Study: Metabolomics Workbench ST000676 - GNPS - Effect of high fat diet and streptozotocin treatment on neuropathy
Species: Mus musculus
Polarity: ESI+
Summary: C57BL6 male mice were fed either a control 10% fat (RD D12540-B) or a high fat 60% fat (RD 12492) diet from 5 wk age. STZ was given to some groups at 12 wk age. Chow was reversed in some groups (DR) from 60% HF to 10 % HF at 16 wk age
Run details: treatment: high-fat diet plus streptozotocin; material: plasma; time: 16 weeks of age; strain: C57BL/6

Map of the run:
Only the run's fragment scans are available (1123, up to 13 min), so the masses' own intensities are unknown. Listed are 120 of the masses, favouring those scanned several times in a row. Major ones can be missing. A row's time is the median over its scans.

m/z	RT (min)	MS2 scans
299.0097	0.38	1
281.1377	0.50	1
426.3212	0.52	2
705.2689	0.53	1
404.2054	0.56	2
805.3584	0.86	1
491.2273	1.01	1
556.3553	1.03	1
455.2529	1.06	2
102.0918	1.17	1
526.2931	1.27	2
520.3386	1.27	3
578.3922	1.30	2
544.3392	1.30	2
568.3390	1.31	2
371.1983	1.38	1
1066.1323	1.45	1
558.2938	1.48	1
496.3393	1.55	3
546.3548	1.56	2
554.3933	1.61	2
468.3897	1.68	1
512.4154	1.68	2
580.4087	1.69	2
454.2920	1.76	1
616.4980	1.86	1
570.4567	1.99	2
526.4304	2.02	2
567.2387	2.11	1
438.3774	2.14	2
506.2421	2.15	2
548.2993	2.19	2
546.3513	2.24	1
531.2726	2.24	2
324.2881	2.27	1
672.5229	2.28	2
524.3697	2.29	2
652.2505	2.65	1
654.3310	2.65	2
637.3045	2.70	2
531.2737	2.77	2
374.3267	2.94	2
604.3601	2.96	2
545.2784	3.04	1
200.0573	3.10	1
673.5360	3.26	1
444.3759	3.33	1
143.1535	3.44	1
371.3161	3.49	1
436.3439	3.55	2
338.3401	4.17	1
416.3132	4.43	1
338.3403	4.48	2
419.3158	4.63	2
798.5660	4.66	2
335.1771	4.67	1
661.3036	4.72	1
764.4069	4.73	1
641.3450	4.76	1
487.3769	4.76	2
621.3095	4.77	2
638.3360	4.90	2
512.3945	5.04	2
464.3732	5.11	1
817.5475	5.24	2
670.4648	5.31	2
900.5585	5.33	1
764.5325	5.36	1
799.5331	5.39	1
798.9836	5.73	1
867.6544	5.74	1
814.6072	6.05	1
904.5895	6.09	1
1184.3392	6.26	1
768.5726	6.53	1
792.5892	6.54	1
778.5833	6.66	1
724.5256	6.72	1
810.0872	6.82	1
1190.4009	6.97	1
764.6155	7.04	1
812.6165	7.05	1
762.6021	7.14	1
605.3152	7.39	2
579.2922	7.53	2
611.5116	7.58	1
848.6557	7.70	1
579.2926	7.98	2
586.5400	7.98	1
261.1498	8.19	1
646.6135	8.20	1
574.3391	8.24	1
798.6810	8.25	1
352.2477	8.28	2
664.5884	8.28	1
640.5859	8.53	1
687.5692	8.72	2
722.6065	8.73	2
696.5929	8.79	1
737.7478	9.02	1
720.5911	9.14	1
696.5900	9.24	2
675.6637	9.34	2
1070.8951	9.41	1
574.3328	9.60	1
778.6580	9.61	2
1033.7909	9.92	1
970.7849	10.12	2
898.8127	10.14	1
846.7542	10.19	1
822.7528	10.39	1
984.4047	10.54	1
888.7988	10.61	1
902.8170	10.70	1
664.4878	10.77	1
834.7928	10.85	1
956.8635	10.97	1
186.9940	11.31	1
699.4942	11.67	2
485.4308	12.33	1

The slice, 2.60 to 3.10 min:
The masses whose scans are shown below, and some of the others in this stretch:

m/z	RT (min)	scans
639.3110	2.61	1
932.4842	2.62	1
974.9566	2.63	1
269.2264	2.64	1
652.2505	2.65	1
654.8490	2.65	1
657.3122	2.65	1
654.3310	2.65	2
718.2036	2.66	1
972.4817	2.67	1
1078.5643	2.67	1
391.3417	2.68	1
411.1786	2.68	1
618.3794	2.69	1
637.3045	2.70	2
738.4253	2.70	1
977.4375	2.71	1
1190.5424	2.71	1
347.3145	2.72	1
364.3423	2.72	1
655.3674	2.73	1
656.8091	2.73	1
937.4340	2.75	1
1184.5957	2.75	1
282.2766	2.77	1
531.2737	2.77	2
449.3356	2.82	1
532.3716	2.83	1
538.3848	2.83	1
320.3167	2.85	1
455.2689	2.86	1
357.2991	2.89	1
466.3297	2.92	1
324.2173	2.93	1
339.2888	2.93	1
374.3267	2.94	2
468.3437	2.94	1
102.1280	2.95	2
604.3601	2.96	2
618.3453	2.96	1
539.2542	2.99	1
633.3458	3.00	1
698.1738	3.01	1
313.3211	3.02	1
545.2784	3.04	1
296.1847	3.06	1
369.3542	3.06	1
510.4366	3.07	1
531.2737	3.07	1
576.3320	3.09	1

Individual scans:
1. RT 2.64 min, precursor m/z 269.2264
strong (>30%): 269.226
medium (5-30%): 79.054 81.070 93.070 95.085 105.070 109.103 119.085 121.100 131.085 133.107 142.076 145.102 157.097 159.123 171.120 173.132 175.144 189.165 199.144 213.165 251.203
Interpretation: Tentative composition C20H29+.

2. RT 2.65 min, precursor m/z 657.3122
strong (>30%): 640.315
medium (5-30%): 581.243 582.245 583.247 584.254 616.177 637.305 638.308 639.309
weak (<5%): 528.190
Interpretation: Mass differences fit HF to 637.305.

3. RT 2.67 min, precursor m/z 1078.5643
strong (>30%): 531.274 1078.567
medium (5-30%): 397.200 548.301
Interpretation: Tentative composition C66H80NO12+. Another ion of the same compound would help confirm this. Much of the strong signal is not assigned to this ion.

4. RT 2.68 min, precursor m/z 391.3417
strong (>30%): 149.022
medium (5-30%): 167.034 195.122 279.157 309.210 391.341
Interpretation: Tentative composition C22H47O5+. Another ion of the same compound would help confirm this.

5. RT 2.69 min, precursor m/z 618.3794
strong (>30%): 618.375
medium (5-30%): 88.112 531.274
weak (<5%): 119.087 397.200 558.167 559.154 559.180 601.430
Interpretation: Small ions: 88.112 C5H14N+. Formula candidates: C38H52NO6+ 0.16.

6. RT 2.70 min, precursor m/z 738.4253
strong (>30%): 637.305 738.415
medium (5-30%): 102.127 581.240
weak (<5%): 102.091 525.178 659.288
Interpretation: Small ions: 102.127 C6H16N+. Formula candidates: C35H64NO15+ 0.37.

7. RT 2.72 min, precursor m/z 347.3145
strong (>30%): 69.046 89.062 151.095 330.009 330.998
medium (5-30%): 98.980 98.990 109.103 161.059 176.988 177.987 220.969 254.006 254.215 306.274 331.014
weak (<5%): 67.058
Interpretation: The ion is C20H43O4+. This scan alone may not settle the call.

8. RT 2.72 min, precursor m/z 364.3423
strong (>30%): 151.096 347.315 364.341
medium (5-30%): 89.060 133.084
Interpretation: [M+NH4]+ of C20H42O4; probably 2-[2-(2-tetradecoxyethoxy)ethoxy]ethanol, CCCCCCCCCCCCCCOCCOCCOCCO or a near isomer. Confidence 0.72.
Fragment ions:
  m/z 151.096 C6H15O4+
  m/z 347.315 C20H43O4+ (NH3 lost)
  m/z 364.341 C20H46NO4+ (precursor)

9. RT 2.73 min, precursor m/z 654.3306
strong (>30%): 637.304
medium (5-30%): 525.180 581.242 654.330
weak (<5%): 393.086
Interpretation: [M+NH4]+ of C33H50O8P2; best candidate, uncertain: CC(C)(C)c1ccc(OP2(=O)OCC3(CO2)COP(=O)(Oc2ccc(C(C)(C)C)cc2C(C)(C)C)OC3)c(C(C)(C)C)c1. Confidence 0.63.
Candidates for C33H50O8P2 [M+NH4]+, with the chance of each:
  CC(C)(C)c1ccc(OP2(=O)OCC3(CO2)COP(=O)(Oc2ccc(C(C)(C)C)cc2C(C)(C)C)OC3)c(C(C)(C)C)c1 (0.63)
  not listed (0.37)
Fragment ions:
  m/z 393.086 C15H23O8P2+
  m/z 525.180 C25H35O8P2+
  m/z 581.242 C29H43O8P2+ (C4H11N lost)
  m/z 637.304 C33H51O8P2+ (NH3 lost)
  m/z 654.330 C33H54NO8P2+ (precursor)

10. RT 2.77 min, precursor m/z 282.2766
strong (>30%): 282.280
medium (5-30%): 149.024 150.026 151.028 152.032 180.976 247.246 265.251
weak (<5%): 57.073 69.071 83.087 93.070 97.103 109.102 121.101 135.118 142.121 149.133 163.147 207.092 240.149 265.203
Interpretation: Tentative composition C18H36NO+.

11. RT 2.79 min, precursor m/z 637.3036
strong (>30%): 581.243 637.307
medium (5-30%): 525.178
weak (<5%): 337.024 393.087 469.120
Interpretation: Appears at about the same time as scan 9, and the two masses fit one molecule, C33H50O8P2, as [M+NH4]+ there and [M+H]+ here. The ion is then C33H51O8P2+.
Fragment ions:
  m/z 393.087 C15H23O8P2+
  m/z 469.120 C21H27O8P2+
  m/z 525.178 C25H35O8P2+
  m/z 581.243 C29H43O8P2+ (C4H8 lost)
  m/z 637.307 C33H51O8P2+ (precursor)

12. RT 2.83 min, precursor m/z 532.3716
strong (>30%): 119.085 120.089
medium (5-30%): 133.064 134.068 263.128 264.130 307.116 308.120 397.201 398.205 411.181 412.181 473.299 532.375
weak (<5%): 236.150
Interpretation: Tentatively the lipid LPC O-18:0 (C26H56NO6P, [M+Na]+). Another ion of the same compound would help confirm this. Confidence 0.62.
Fragment ions:
  m/z 119.085 C9H11+
  m/z 133.064 C9H9O+
  m/z 473.299 C23H47NaO6P+ (C3H9N lost)
  m/z 532.375 C26H56NNaO6P+ (precursor)

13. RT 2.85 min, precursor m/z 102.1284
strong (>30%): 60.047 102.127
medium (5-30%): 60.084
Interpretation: Tentative composition C6H16N+.

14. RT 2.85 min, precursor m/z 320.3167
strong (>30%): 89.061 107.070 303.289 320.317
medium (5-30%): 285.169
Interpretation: Tentatively 2-(2-tetradecoxyethoxy)ethanol, CCCCCCCCCCCCCCOCCOCCO or a related isomer (C18H38O3, [M+NH4]+). Confidence 0.62.
Fragment ions:
  m/z 107.070 C4H11O3+
  m/z 303.289 C18H39O3+ (NH3 lost)
  m/z 320.317 C18H42NO3+ (precursor)

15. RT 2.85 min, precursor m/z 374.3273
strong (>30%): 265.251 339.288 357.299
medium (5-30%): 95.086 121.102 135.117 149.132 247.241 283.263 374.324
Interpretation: Lipid MG 18:1 (C21H40O4, [M+NH4]+); chains and positions are not fixed. Confidence 0.91.
Fragment ions:
  m/z 95.086 C7H11+
  m/z 121.102 C9H13+
  m/z 135.117 C10H15+
  m/z 149.132 C11H17+
  m/z 247.241 C18H31+
  m/z 265.251 C18H33O+
  m/z 283.263 C18H35O2+ (C3H9NO2 lost)
  m/z 339.288 C21H39O3+ (H2O + NH3 lost)
  m/z 357.299 C21H41O4+ (NH3 lost)
  m/z 374.324 C21H44NO4+ (precursor)

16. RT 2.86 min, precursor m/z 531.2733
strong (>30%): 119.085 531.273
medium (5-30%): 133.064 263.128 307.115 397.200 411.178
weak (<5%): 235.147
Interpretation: Tentative composition C33H39O6+. Another ion of the same compound would help confirm this. Confidence 0.69.
Fragment ions:
  m/z 119.085 C9H11+
  m/z 133.064 C9H9O+
  m/z 235.147 C18H19+
  m/z 263.128 C15H19O4+
  m/z 397.200 C24H29O5+
  m/z 411.178 C24H27O6+
  m/z 531.273 C33H39O6+ (precursor)

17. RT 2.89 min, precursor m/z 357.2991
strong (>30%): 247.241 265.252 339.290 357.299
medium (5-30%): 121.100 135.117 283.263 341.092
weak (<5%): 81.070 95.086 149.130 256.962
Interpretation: Appears at about the same time as scan 15, and together they fit one molecule, C21H40O4, as [M+NH4]+ there and [M+H]+ here. So this ion is probably C21H41O4+.
Fragment ions:
  m/z 81.070 C6H9+
  m/z 95.086 C7H11+
  m/z 121.100 C9H13+
  m/z 135.117 C10H15+
  m/z 247.241 C18H31+
  m/z 265.252 C18H33O+ (C3H8O3 lost)
  m/z 283.263 C18H35O2+ (C3H6O2 lost)
  m/z 339.290 C21H39O3+ (H2O lost)
  m/z 357.299 C21H41O4+ (precursor)

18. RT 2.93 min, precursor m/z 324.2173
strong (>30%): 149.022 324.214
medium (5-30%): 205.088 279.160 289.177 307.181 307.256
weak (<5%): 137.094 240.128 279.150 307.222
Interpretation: Tentative composition C18H30NO4+. This scan alone may not settle the call. Confidence 0.88.
Fragment ions:
  m/z 149.022 C8H5O3+
  m/z 279.160 C16H23O4+ (C2H7N lost)
  m/z 289.177 C18H25O3+ (H2O + NH3 lost)
  m/z 324.214 C18H30NO4+ (precursor)

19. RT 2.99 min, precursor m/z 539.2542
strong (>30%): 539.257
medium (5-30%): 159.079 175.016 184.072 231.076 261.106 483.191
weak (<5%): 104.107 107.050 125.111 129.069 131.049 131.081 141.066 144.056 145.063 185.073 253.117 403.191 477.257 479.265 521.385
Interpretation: Mass differences fit C4H8 to 483.191. Small ions: 104.107 C5H14NO+.

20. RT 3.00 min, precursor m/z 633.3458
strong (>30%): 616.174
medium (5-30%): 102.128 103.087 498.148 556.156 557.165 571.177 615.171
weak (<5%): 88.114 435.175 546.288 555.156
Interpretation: Small ions: 103.087 C4H11N2O+, 102.128 C6H16N+.

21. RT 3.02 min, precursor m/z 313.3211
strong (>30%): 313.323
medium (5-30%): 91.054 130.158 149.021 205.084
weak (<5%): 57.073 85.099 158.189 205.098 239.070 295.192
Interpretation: Tentative composition C19H41N2O+.

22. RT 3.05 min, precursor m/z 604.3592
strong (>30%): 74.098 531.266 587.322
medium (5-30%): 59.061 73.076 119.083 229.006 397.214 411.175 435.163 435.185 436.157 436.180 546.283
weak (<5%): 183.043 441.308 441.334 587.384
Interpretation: Small ions: 73.076 C3H9N2+, 59.061 C2H7N2+.

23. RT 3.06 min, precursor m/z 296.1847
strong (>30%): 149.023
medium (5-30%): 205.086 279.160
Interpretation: Tentatively Dibutyl phthalate, CCCCOC(=O)c1ccccc1C(=O)OCCCC or a related isomer (C16H22O4, [M+NH4]+). Confidence 0.53.
Fragment ions:
  m/z 149.023 C8H5O3+
  m/z 279.160 C16H23O4+ (NH3 lost)

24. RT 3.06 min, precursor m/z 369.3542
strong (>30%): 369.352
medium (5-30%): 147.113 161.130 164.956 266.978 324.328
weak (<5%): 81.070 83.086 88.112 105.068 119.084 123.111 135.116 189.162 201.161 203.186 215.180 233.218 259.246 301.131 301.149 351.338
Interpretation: The ion is C27H45+. This scan alone may not settle the call.

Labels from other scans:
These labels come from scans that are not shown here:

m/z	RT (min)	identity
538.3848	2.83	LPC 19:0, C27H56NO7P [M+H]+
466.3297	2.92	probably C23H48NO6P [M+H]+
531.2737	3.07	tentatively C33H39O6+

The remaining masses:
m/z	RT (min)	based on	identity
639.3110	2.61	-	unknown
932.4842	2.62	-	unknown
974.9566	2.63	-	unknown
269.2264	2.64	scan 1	tentatively C20H29+
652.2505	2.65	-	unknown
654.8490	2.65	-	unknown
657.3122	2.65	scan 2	unknown
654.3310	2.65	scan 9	tentatively CC(C)(C)c1ccc(OP2(=O)OCC3(CO2)COP(=O)(Oc2ccc(C(C)(C)C)cc2C(C)(C)C)OC3)c(C(C)(C)C)c1, C33H50O8P2 [M+NH4]+, usually a lab contaminant
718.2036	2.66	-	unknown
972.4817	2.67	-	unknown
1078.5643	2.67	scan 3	tentatively C66H80NO12+ (the spectrum may be mixed)
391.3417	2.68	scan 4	tentatively C22H47O5+
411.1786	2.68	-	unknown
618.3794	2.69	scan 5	unknown
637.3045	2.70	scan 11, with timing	probably [M+H]+ of the molecule that gives 654.3310 (C33H50O8P2), usually a lab contaminant
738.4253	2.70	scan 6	unknown
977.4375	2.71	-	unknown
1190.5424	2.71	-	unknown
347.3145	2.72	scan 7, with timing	probably [M+H]+ of the molecule that gives 364.3423 (likely 2-[2-(2-tetradecoxyethoxy)ethoxy]ethanol or an isomer), usually a lab contaminant
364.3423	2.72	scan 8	likely 2-[2-(2-tetradecoxyethoxy)ethoxy]ethanol or an isomer, C20H42O4 [M+NH4]+, usually a lab contaminant
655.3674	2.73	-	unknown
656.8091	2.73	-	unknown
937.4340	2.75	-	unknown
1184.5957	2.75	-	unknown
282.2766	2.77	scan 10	tentatively C18H36NO+
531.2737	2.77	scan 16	tentatively C33H39O6+
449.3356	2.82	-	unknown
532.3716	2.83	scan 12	tentatively LPC O-18:0, C26H56NO6P [M+Na]+
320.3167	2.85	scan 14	tentatively 2-(2-tetradecoxyethoxy)ethanol or an isomer, C18H38O3 [M+NH4]+, usually a lab contaminant
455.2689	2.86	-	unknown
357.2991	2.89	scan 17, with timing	probably [M+H]+ of the molecule that gives 374.3267 (MG 18:1)
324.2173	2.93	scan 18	tentatively C18H30NO4+
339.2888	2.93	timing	probably [M+H-H2O]+ of the molecule that gives 374.3267 (MG 18:1)
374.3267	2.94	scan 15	MG 18:1, C21H40O4 [M+NH4]+
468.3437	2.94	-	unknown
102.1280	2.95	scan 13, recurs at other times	tentatively C6H16N+ (perhaps background, or a peak's tail)
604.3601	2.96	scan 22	unknown
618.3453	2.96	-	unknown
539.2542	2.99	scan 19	unknown
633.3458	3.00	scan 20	unknown
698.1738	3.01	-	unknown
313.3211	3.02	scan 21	tentatively C19H41N2O+
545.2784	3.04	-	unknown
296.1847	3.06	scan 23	tentatively Dibutyl phthalate or an isomer, C16H22O4 [M+NH4]+, usually a lab contaminant
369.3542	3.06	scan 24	probably C27H45+
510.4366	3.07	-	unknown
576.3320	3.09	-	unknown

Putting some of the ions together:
- At 2.65 min, 2 masses probably come from one molecule, tentatively CC(C)(C)c1ccc(OP2(=O)OCC3(CO2)COP(=O)(Oc2ccc(C(C)(C)C)cc2C(C)(C)C)OC3)c(C(C)(C)C)c1 (C33H50O8P2), usually a lab contaminant: 654.3310 [M+NH4]+ and 637.3045 [M+H]+.
- At 2.72 min, 2 masses probably come from one molecule, likely 2-[2-(2-tetradecoxyethoxy)ethoxy]ethanol or an isomer (C20H42O4), usually a lab contaminant: 364.3423 [M+NH4]+ and 347.3145 [M+H]+.
- At 2.94 min, 3 masses probably come from one molecule, MG 18:1 (C21H40O4): 374.3267 [M+NH4]+, 357.2991 [M+H]+ and 339.2888 [M+H-H2O]+.